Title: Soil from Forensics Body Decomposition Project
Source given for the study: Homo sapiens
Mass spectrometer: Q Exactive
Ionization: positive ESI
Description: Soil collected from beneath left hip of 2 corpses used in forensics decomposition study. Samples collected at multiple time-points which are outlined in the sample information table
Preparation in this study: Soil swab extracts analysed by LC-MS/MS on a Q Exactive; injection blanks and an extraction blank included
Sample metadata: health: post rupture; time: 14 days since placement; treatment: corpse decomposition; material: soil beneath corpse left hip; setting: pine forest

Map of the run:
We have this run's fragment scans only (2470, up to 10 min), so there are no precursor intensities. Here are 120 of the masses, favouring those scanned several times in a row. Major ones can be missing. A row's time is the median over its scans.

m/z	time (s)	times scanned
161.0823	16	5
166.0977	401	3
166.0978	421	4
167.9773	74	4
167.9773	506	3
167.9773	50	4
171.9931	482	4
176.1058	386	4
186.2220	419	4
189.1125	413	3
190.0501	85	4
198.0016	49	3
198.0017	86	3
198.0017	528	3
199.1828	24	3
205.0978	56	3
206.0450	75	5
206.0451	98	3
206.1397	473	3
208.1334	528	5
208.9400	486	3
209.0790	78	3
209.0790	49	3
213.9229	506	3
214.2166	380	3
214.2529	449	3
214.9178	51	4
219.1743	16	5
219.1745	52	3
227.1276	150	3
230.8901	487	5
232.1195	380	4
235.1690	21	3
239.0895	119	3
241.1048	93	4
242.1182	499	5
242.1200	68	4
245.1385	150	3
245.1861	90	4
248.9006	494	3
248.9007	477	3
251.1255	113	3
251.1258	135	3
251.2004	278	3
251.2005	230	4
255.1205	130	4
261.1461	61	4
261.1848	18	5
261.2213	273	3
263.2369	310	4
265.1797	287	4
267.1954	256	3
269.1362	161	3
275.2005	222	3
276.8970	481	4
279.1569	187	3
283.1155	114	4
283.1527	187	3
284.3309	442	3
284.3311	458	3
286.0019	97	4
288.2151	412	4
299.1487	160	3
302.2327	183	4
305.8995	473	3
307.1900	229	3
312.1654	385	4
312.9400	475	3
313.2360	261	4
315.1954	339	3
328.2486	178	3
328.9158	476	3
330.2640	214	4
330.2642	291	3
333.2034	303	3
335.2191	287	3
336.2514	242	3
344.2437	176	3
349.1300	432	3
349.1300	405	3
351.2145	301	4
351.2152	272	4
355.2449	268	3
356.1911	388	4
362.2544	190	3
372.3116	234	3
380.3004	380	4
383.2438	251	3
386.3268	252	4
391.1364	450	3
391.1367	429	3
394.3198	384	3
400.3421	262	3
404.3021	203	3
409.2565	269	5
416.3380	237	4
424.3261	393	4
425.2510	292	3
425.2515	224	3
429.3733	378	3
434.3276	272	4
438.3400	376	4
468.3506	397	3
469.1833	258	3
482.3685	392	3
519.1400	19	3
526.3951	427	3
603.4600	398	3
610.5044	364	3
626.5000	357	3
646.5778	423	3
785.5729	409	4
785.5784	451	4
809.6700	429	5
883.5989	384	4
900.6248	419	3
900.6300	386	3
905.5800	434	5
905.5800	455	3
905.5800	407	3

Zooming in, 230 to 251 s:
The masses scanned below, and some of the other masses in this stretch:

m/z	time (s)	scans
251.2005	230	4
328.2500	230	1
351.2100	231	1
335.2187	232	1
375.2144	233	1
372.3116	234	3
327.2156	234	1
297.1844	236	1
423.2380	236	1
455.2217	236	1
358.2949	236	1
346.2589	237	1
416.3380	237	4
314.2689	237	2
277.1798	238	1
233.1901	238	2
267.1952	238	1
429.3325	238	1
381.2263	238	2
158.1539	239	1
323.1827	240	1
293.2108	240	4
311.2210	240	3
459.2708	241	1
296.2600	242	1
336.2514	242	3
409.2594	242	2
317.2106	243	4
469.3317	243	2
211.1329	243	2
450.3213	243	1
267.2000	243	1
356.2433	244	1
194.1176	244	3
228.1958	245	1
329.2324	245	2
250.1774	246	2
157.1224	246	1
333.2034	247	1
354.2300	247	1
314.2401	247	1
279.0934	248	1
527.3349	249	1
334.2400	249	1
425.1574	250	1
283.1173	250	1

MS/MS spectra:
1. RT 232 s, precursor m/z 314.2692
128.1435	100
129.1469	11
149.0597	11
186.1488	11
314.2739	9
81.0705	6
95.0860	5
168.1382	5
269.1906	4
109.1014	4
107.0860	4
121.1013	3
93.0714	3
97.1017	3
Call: Ion formula C18H36NO3+; adduct and structure open. Confidence 0.99.
Peaks: 186.1488 C10H20NO2+; 168.1382 C10H18NO+; 128.1435 C8H18N+; 95.0860 C7H11+; 81.0705 C6H9+

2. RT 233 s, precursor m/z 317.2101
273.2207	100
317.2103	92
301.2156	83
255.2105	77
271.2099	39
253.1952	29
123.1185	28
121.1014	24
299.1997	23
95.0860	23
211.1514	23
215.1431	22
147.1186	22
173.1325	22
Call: Ion formula C20H29O3+; adduct and structure open. Confidence 1.00.
Peaks: 317.2103 precursor; 299.1997 C20H27O2+ (loss of H2O); 273.2207 C19H29O+ (loss of CO2); 255.2105 C19H27+ (loss of CH2O3); 253.1952 C19H25+ (loss of CH2O2 + H2O); 215.1431 C15H19O+; 173.1325 C13H17+; 95.0860 C7H11+

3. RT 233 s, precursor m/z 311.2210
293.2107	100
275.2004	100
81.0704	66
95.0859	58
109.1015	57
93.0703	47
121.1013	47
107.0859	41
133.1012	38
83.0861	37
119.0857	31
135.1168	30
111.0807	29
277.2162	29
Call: Ion formula C18H31O4+; adduct and structure open. Confidence 1.00.
Peaks: 293.2107 C18H29O3+ (loss of H2O); 275.2004 C18H27O2+ (loss of 2 H2O); 119.0857 C9H11+; 111.0807 C7H11O+; 109.1015 C8H13+; 107.0859 C8H11+; 95.0859 C7H11+; 93.0703 C7H9+; 83.0861 C6H11+; 81.0704 C6H9+

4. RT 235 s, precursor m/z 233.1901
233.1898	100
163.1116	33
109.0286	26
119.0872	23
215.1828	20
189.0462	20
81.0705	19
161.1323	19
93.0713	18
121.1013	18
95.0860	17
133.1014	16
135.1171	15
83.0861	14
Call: Ion formula C16H25O+; adduct and structure open.

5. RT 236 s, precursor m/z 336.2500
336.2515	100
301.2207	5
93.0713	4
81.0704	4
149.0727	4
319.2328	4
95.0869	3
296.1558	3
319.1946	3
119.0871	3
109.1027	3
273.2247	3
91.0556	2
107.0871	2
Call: By mass alone: 81.0704 C6H9+. No confident formula. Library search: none.

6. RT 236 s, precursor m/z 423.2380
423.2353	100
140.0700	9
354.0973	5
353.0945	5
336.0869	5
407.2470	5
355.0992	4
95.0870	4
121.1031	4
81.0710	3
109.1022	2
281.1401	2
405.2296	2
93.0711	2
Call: Losses from the precursor: H2O to 405.2296. By mass alone: 109.1022 C8H13+, 93.0711 C7H9+, 81.0710 C6H9+. No confident formula. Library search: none.

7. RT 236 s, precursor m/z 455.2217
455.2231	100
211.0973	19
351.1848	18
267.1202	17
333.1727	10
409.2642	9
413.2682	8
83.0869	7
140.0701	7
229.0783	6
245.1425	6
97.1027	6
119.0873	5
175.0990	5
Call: Tentative composition C21H36NaO9+. This scan alone may not settle the call.

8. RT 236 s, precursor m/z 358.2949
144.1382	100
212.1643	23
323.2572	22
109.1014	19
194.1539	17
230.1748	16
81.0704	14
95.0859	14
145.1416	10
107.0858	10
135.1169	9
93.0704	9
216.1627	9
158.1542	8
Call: Ion formula C20H40NO4+; adduct and structure open. Confidence 0.99.
Peaks: 323.2572 C20H35O3+ (loss of H2O + NH3); 230.1748 C12H24NO3+; 212.1643 C12H22NO2+; 194.1539 C12H20NO+; 158.1542 C9H20NO+; 109.1014 C8H13+; 107.0858 C8H11+; 95.0859 C7H11+; 93.0704 C7H9+; 81.0704 C6H9+

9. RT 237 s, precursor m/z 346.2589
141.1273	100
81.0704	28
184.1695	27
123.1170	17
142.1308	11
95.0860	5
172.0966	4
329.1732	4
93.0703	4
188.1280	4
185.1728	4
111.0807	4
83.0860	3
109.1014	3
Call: Ion formula C18H36NO5+; adduct and structure open. Confidence 1.00.
Peaks: 184.1695 C11H22NO+; 172.0966 C8H14NO3+; 141.1273 C9H17O+; 123.1170 C9H15+; 95.0860 C7H11+; 81.0704 C6H9+

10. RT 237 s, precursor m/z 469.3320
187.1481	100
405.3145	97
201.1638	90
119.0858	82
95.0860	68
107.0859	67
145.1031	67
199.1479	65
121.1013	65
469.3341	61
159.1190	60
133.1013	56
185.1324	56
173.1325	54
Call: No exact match. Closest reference: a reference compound, C=C(C)C1CCC2(C(=O)O)CCC3(C)C(CCC4C5(C)CCC(=O)C(C)(C)C5C(O)CC43C)C12 ([M+H]+ 471.3469), shifted by -2.0157 (-H2). 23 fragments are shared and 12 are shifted. Formula C30H44O4, [M+H]+. Most simply two fewer hydrogens (one more ring or double bond), position undetermined. Treat the relationship as a lead only.
Peaks: 469.3341 precursor; 405.3145 C29H41O+ (loss of CH2O2 + H2O); 201.1638 C15H21+; 199.1479 C15H19+; 187.1481 C14H19+; 185.1324 C14H17+; 173.1325 C13H17+; 119.0858 C9H11+; 107.0859 C8H11+; 95.0860 C7H11+

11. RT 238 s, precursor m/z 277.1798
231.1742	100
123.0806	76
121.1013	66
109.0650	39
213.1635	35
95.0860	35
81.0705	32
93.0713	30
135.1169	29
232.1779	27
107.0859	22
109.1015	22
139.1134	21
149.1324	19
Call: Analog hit: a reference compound | C=C1CCC2C(C)(C(=O)O)CCCC2(C)C1CCC(=CCO)CO | [M+H-H2O]+ | delta -42.0470 | -C3H6. (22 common, 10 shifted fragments) Ion formula C17H25O3+. Treat the relationship as a lead only.
Peaks: 231.1742 C16H23O+ (loss of CH2O2); 213.1635 C16H21+ (loss of CH2O2 + H2O); 149.1324 C11H17+; 123.0806 C8H11O+; 109.1015 C8H13+; 109.0650 C7H9O+; 107.0859 C8H11+; 95.0860 C7H11+; 81.0705 C6H9+

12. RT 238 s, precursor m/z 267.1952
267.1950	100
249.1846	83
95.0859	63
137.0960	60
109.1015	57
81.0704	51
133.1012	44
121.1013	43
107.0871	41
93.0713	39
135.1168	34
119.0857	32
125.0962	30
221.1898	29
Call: Likely formula C16H26O3 ([M+H]+, ion C16H27O3+). Confidence 0.80.
Peaks: 267.1950 precursor; 249.1846 C16H25O2+ (loss of H2O); 221.1898 C15H25O+ (loss of CH2O2); 137.0960 C9H13O+; 125.0962 C8H13O+; 119.0857 C9H11+; 109.1015 C8H13+; 95.0859 C7H11+; 81.0704 C6H9+
Ranked candidates for C16H26O3 [M+H]+: 9-(5-propylfuran-2-yl)nonanoic acid, CCCc1ccc(CCCCCCCCC(=O)O)o1 (15%); 5-Butyl-2-furanoctanoic acid, CCCCc1ccc(CCCCCCCC(=O)O)o1 (13%); other (72%)

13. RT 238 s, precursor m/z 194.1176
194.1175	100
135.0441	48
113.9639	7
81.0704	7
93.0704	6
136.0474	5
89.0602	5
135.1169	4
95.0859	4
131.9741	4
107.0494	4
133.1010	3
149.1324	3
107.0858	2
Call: Ion formula C11H16NO2+; adduct and structure open. Confidence 0.95.
Peaks: 194.1175 precursor; 135.0441 C8H7O2+ (loss of C3H9N); 107.0858 C8H11+ (loss of C3H5NO2); 107.0494 C7H7O+ (loss of C4H9NO); 95.0859 C7H11+ (loss of C4H5NO2); 93.0704 C7H9+; 81.0704 C6H9+

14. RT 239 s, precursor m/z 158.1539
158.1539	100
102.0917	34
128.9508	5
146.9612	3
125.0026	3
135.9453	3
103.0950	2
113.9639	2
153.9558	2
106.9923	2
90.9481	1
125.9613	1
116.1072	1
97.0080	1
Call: Likely formula C9H19NO ([M+H]+, ion C9H20NO+). Confidence 0.97.
Peaks: 158.1539 precursor; 102.0917 C5H12NO+ (loss of C4H8)

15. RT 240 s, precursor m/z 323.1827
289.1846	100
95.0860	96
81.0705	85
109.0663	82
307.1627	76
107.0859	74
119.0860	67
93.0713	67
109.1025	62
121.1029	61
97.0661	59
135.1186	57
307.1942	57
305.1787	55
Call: By mass alone: 119.0860 C9H11+, 107.0859 C8H11+, 95.0860 C7H11+, 81.0705 C6H9+. No confident formula. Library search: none.

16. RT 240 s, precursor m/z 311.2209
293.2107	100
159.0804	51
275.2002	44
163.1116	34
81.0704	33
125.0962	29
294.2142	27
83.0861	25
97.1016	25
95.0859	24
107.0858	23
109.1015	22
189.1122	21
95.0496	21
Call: Ion formula C18H31O4+; adduct and structure open. Confidence 1.00.
Peaks: 293.2107 C18H29O3+ (loss of H2O); 275.2002 C18H27O2+ (loss of 2 H2O); 189.1122 C9H17O4+; 163.1116 C11H15O+; 159.0804 C11H11O+; 125.0962 C8H13O+; 109.1015 C8H13+; 107.0858 C8H11+; 97.1016 C7H13+; 95.0859 C7H11+; 95.0496 C6H7O+; 83.0861 C6H11+; 81.0704 C6H9+

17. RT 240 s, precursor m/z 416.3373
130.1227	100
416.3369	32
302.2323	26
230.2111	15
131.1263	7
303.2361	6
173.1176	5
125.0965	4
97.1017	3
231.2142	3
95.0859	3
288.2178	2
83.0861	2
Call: Best formula C23H45NO5 as [M+H]+; not identified further.
Peaks: 416.3369 precursor; 302.2323 C16H32NO4+; 230.2111 C13H28NO2+; 173.1176 C9H17O3+; 130.1227 C7H16NO+

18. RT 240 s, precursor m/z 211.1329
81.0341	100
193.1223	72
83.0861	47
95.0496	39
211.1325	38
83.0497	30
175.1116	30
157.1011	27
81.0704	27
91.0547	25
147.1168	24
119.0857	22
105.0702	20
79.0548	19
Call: Ion formula C12H19O3+; adduct and structure open. Confidence 1.00.
Peaks: 211.1325 precursor; 193.1223 C12H17O2+ (loss of H2O); 175.1116 C12H15O+ (loss of 2 H2O); 157.1011 C12H13+ (loss of 3 H2O); 147.1168 C11H15+ (loss of CH2O2 + H2O); 119.0857 C9H11+ (loss of C3H8O3); 105.0702 C8H9+; 95.0496 C6H7O+; 91.0547 C7H7+; 83.0861 C6H11+; 83.0497 C5H7O+; 81.0704 C6H9+; 81.0341 C5H5O+; 79.0548 C6H7+

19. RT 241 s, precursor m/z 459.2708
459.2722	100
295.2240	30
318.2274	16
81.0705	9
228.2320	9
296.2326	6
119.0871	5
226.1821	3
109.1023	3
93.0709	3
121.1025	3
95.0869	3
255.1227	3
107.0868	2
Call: Tentative composition C25H40NaO6+. This scan alone may not settle the call. Confidence 0.80.
Peaks: 459.2722 precursor; 295.2240 C16H32NaO3+; 255.1227 C13H19O5+; 109.1023 C8H13+; 107.0868 C8H11+; 93.0709 C7H9+; 81.0705 C6H9+

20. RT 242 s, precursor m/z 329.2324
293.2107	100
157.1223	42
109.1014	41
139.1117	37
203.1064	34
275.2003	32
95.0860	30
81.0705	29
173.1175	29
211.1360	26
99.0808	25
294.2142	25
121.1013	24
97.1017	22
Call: Likely formula C18H32O5 ([M+H]+, ion C18H33O5+). Confidence 0.82.
Peaks: 293.2107 C18H29O3+ (loss of 2 H2O); 275.2003 C18H27O2+ (loss of 3 H2O); 173.1175 C9H17O3+; 157.1223 C9H17O2+; 139.1117 C9H15O+; 109.1014 C8H13+; 99.0808 C6H11O+; 97.1017 C7H13+; 95.0860 C7H11+; 81.0705 C6H9+

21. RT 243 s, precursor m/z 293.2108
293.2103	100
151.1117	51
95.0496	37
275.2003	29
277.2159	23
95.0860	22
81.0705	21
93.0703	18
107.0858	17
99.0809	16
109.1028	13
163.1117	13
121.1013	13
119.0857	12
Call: Ion formula C18H29O3+; adduct and structure open. Confidence 1.00.
Peaks: 293.2103 precursor; 275.2003 C18H27O2+ (loss of H2O); 163.1117 C11H15O+; 151.1117 C10H15O+; 119.0857 C9H11+; 107.0858 C8H11+; 99.0809 C6H11O+; 95.0860 C7H11+; 95.0496 C6H7O+; 93.0703 C7H9+; 81.0705 C6H9+

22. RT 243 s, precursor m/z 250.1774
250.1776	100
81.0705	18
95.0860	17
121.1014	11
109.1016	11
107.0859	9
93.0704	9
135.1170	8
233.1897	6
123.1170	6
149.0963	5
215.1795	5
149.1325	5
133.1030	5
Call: Tentatively 13-aminotridec-8-enoic acid, NCCCCC=CCCCCCCC(=O)O or a related isomer (C13H25NO2, [M+Na]+). Confidence 0.62. Likely class: Fatty Acyls. This ion alone may not settle the call.
Peaks: 250.1776 precursor; 149.1325 C11H17+; 149.0963 C10H13O+; 123.1170 C9H15+; 109.1016 C8H13+; 107.0859 C8H11+; 95.0860 C7H11+; 93.0704 C7H9+; 81.0705 C6H9+

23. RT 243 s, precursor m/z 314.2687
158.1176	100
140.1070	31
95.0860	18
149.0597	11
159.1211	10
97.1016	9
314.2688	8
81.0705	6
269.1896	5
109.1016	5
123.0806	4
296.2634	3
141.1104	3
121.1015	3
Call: Likely formula C18H35NO3 ([M+H]+, ion C18H36NO3+). Confidence 0.78.
Peaks: 314.2688 precursor; 158.1176 C8H16NO2+; 140.1070 C8H14NO+; 123.0806 C8H11O+; 109.1016 C8H13+; 97.1016 C7H13+; 95.0860 C7H11+; 81.0705 C6H9+

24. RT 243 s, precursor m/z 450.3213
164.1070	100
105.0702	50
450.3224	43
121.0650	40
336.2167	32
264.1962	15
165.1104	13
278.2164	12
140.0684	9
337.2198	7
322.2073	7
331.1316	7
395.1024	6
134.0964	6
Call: By mass alone: 134.0964 C9H12N+, 105.0702 C8H9+. No confident formula. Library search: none.

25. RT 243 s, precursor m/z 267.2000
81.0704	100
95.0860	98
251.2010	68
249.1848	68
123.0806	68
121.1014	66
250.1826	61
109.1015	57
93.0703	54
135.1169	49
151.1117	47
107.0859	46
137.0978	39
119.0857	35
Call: No confident formula. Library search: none.

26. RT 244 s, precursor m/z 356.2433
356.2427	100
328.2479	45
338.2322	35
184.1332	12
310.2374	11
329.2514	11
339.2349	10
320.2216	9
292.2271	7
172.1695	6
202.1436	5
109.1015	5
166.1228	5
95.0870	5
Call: Ion formula C19H34NO5+; adduct and structure open. Confidence 0.98.
Peaks: 356.2427 precursor; 338.2322 C19H32NO4+ (loss of H2O); 328.2479 C18H34NO4+ (loss of CO); 320.2216 C19H30NO3+ (loss of 2 H2O); 310.2374 C18H32NO3+ (loss of CH2O2); 292.2271 C18H30NO2+ (loss of CH2O2 + H2O); 202.1436 C10H20NO3+; 184.1332 C10H18NO2+; 172.1695 C10H22NO+; 166.1228 C10H16NO+; 109.1015 C8H13+

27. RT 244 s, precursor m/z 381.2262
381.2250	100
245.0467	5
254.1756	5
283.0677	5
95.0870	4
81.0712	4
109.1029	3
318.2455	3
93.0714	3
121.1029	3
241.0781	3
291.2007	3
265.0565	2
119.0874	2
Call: No confident formula. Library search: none.

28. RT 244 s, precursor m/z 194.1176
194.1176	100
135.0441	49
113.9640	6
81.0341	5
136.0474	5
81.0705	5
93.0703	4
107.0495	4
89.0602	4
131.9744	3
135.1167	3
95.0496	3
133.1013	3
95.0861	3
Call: Ion formula C11H16NO2+; adduct and structure open. Confidence 0.99.
Peaks: 194.1176 precursor; 135.0441 C8H7O2+ (loss of C3H9N); 107.0495 C7H7O+ (loss of C4H9NO); 95.0861 C7H11+ (loss of C4H5NO2); 95.0496 C6H7O+ (loss of C5H9NO); 93.0703 C7H9+; 81.0705 C6H9+; 81.0341 C5H5O+

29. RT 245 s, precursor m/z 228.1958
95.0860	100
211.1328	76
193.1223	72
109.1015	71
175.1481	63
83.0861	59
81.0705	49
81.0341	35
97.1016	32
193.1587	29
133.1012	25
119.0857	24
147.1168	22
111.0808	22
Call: Comes out with scan 22, and together they fit one molecule, C13H25NO2, as [M+Na]+ there and [M+H]+ here. The ion is then C13H26NO2+.
Peaks: 193.1587 C13H21O+ (loss of H2O + NH3); 175.1481 C13H19+ (loss of 2 H2O + NH3); 147.1168 C11H15+; 119.0857 C9H11+; 111.0808 C7H11O+; 109.1015 C8H13+; 97.1016 C7H13+; 95.0860 C7H11+; 83.0861 C6H11+; 81.0705 C6H9+; 81.0341 C5H5O+

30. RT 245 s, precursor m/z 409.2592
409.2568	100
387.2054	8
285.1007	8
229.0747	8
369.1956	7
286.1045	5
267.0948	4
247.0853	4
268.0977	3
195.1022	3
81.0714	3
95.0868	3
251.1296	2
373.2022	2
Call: No confident formula. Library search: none.

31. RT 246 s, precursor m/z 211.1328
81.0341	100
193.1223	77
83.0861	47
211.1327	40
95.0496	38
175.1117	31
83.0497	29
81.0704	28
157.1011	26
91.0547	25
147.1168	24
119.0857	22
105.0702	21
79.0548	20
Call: Ion formula C12H19O3+; adduct and structure open. Confidence 1.00.
Peaks: 211.1327 precursor; 193.1223 C12H17O2+ (loss of H2O); 175.1117 C12H15O+ (loss of 2 H2O); 157.1011 C12H13+ (loss of 3 H2O); 147.1168 C11H15+ (loss of CH2O2 + H2O); 119.0857 C9H11+ (loss of C3H8O3); 105.0702 C8H9+; 95.0496 C6H7O+; 91.0547 C7H7+; 83.0861 C6H11+; 83.0497 C5H7O+; 81.0704 C6H9+; 81.0341 C5H5O+; 79.0548 C6H7+

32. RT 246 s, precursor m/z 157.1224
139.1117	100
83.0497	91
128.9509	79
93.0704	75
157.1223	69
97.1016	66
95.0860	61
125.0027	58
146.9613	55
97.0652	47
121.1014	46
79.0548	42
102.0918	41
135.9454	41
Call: Likely formula C9H16O2 ([M+H]+, ion C9H17O2+). Confidence 0.90.
Peaks: 157.1223 precursor; 139.1117 C9H15O+ (loss of H2O); 97.1016 C7H13+ (loss of C2H4O2); 97.0652 C6H9O+ (loss of C3H8O); 95.0860 C7H11+ (loss of C2H6O2); 93.0704 C7H9+; 83.0497 C5H7O+ (loss of C4H10O); 79.0548 C6H7+
Ranked candidates for C9H16O2 [M+H]+: Delta-nonalactone, CCCCC1CCCC(=O)O1 (29%); -Nonanolactone, CCCCCC1CCC(=O)O1 (10%); 3-Methyl-4-octanolide, CCCCC1OC(=O)CC1C (3%); other (58%)

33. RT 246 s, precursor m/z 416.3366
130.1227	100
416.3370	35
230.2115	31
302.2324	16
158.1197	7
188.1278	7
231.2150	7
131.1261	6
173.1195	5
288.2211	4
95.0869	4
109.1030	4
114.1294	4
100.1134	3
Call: Tentative composition C23H46NO5+. The call may need more than this one scan. Confidence 0.54.
Peaks: 416.3370 precursor; 302.2324 C16H32NO4+; 230.2115 C13H28NO2+; 188.1278 C9H18NO3+

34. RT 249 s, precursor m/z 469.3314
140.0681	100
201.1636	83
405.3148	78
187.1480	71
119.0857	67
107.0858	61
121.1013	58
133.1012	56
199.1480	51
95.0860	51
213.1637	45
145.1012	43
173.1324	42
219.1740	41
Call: Ion formula C30H45O4+; adduct and structure open. Confidence 1.00.
Peaks: 405.3148 C29H41O+ (loss of CH2O2 + H2O); 219.1740 C15H23O+; 213.1637 C16H21+; 201.1636 C15H21+; 199.1480 C15H19+; 187.1480 C14H19+; 173.1324 C13H17+; 145.1012 C11H13+; 119.0857 C9H11+; 107.0858 C8H11+; 95.0860 C7H11+

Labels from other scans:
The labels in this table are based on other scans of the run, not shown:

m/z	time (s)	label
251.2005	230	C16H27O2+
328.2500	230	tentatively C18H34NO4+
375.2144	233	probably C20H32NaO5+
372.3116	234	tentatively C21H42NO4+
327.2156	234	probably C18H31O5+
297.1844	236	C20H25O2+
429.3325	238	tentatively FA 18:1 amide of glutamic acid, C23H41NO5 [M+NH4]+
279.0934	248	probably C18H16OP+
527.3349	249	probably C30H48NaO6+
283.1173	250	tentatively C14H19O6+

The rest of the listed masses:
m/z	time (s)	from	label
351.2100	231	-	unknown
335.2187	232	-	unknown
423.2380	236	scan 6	unknown
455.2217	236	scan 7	tentatively C21H36NaO9+
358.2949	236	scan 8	C20H40NO4+
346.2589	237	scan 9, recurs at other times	C18H36NO5+ (perhaps background, or a peak's tail)
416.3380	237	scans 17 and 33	probably C23H45NO5 [M+H]+
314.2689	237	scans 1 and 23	probably C18H35NO3 [M+H]+
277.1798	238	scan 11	C17H25O3+
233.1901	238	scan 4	probably C16H25O+
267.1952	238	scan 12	probably C16H26O3 [M+H]+
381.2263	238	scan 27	unknown
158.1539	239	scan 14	probably C9H19NO [M+H]+
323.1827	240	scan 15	unknown
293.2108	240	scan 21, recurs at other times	C18H29O3+ (perhaps background, or a peak's tail)
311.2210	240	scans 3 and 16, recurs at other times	C18H31O4+ (perhaps background, or a peak's tail)
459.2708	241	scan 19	tentatively C25H40NaO6+
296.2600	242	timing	probably [M+H-H2O]+ of the molecule that gives 314.2689 (C18H35NO3)
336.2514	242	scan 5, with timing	probably [M+Na]+ of the molecule that gives 314.2689 (C18H35NO3)
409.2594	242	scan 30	unknown
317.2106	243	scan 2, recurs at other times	C20H29O3+ (perhaps background, or a peak's tail)
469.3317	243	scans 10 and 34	probably C30H44O4 [M+H]+
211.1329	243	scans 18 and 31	C12H19O3+
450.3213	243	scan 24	unknown
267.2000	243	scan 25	unknown
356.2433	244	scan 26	C19H34NO5+
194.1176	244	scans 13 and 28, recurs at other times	C11H16NO2+ (perhaps background, or a peak's tail)
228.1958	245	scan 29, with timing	probably [M+H]+ of the molecule that gives 250.1774 (tentatively 13-aminotridec-8-enoic acid or an isomer)
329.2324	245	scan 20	probably C18H32O5 [M+H]+
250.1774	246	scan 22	tentatively 13-aminotridec-8-enoic acid or an isomer, C13H25NO2 [M+Na]+
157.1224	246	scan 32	probably C9H16O2 [M+H]+
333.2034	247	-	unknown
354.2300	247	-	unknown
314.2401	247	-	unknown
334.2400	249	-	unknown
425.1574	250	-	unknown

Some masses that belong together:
- At 237 s, 3 masses probably come from one molecule, C18H35NO3: 314.2689 [M+H]+, 336.2514 [M+Na]+ and 296.2600 [M+H-H2O]+.
- At 246 s, 2 masses probably come from one molecule, tentatively 13-aminotridec-8-enoic acid or an isomer (C13H25NO2): 250.1774 [M+Na]+ and 228.1958 [M+H]+.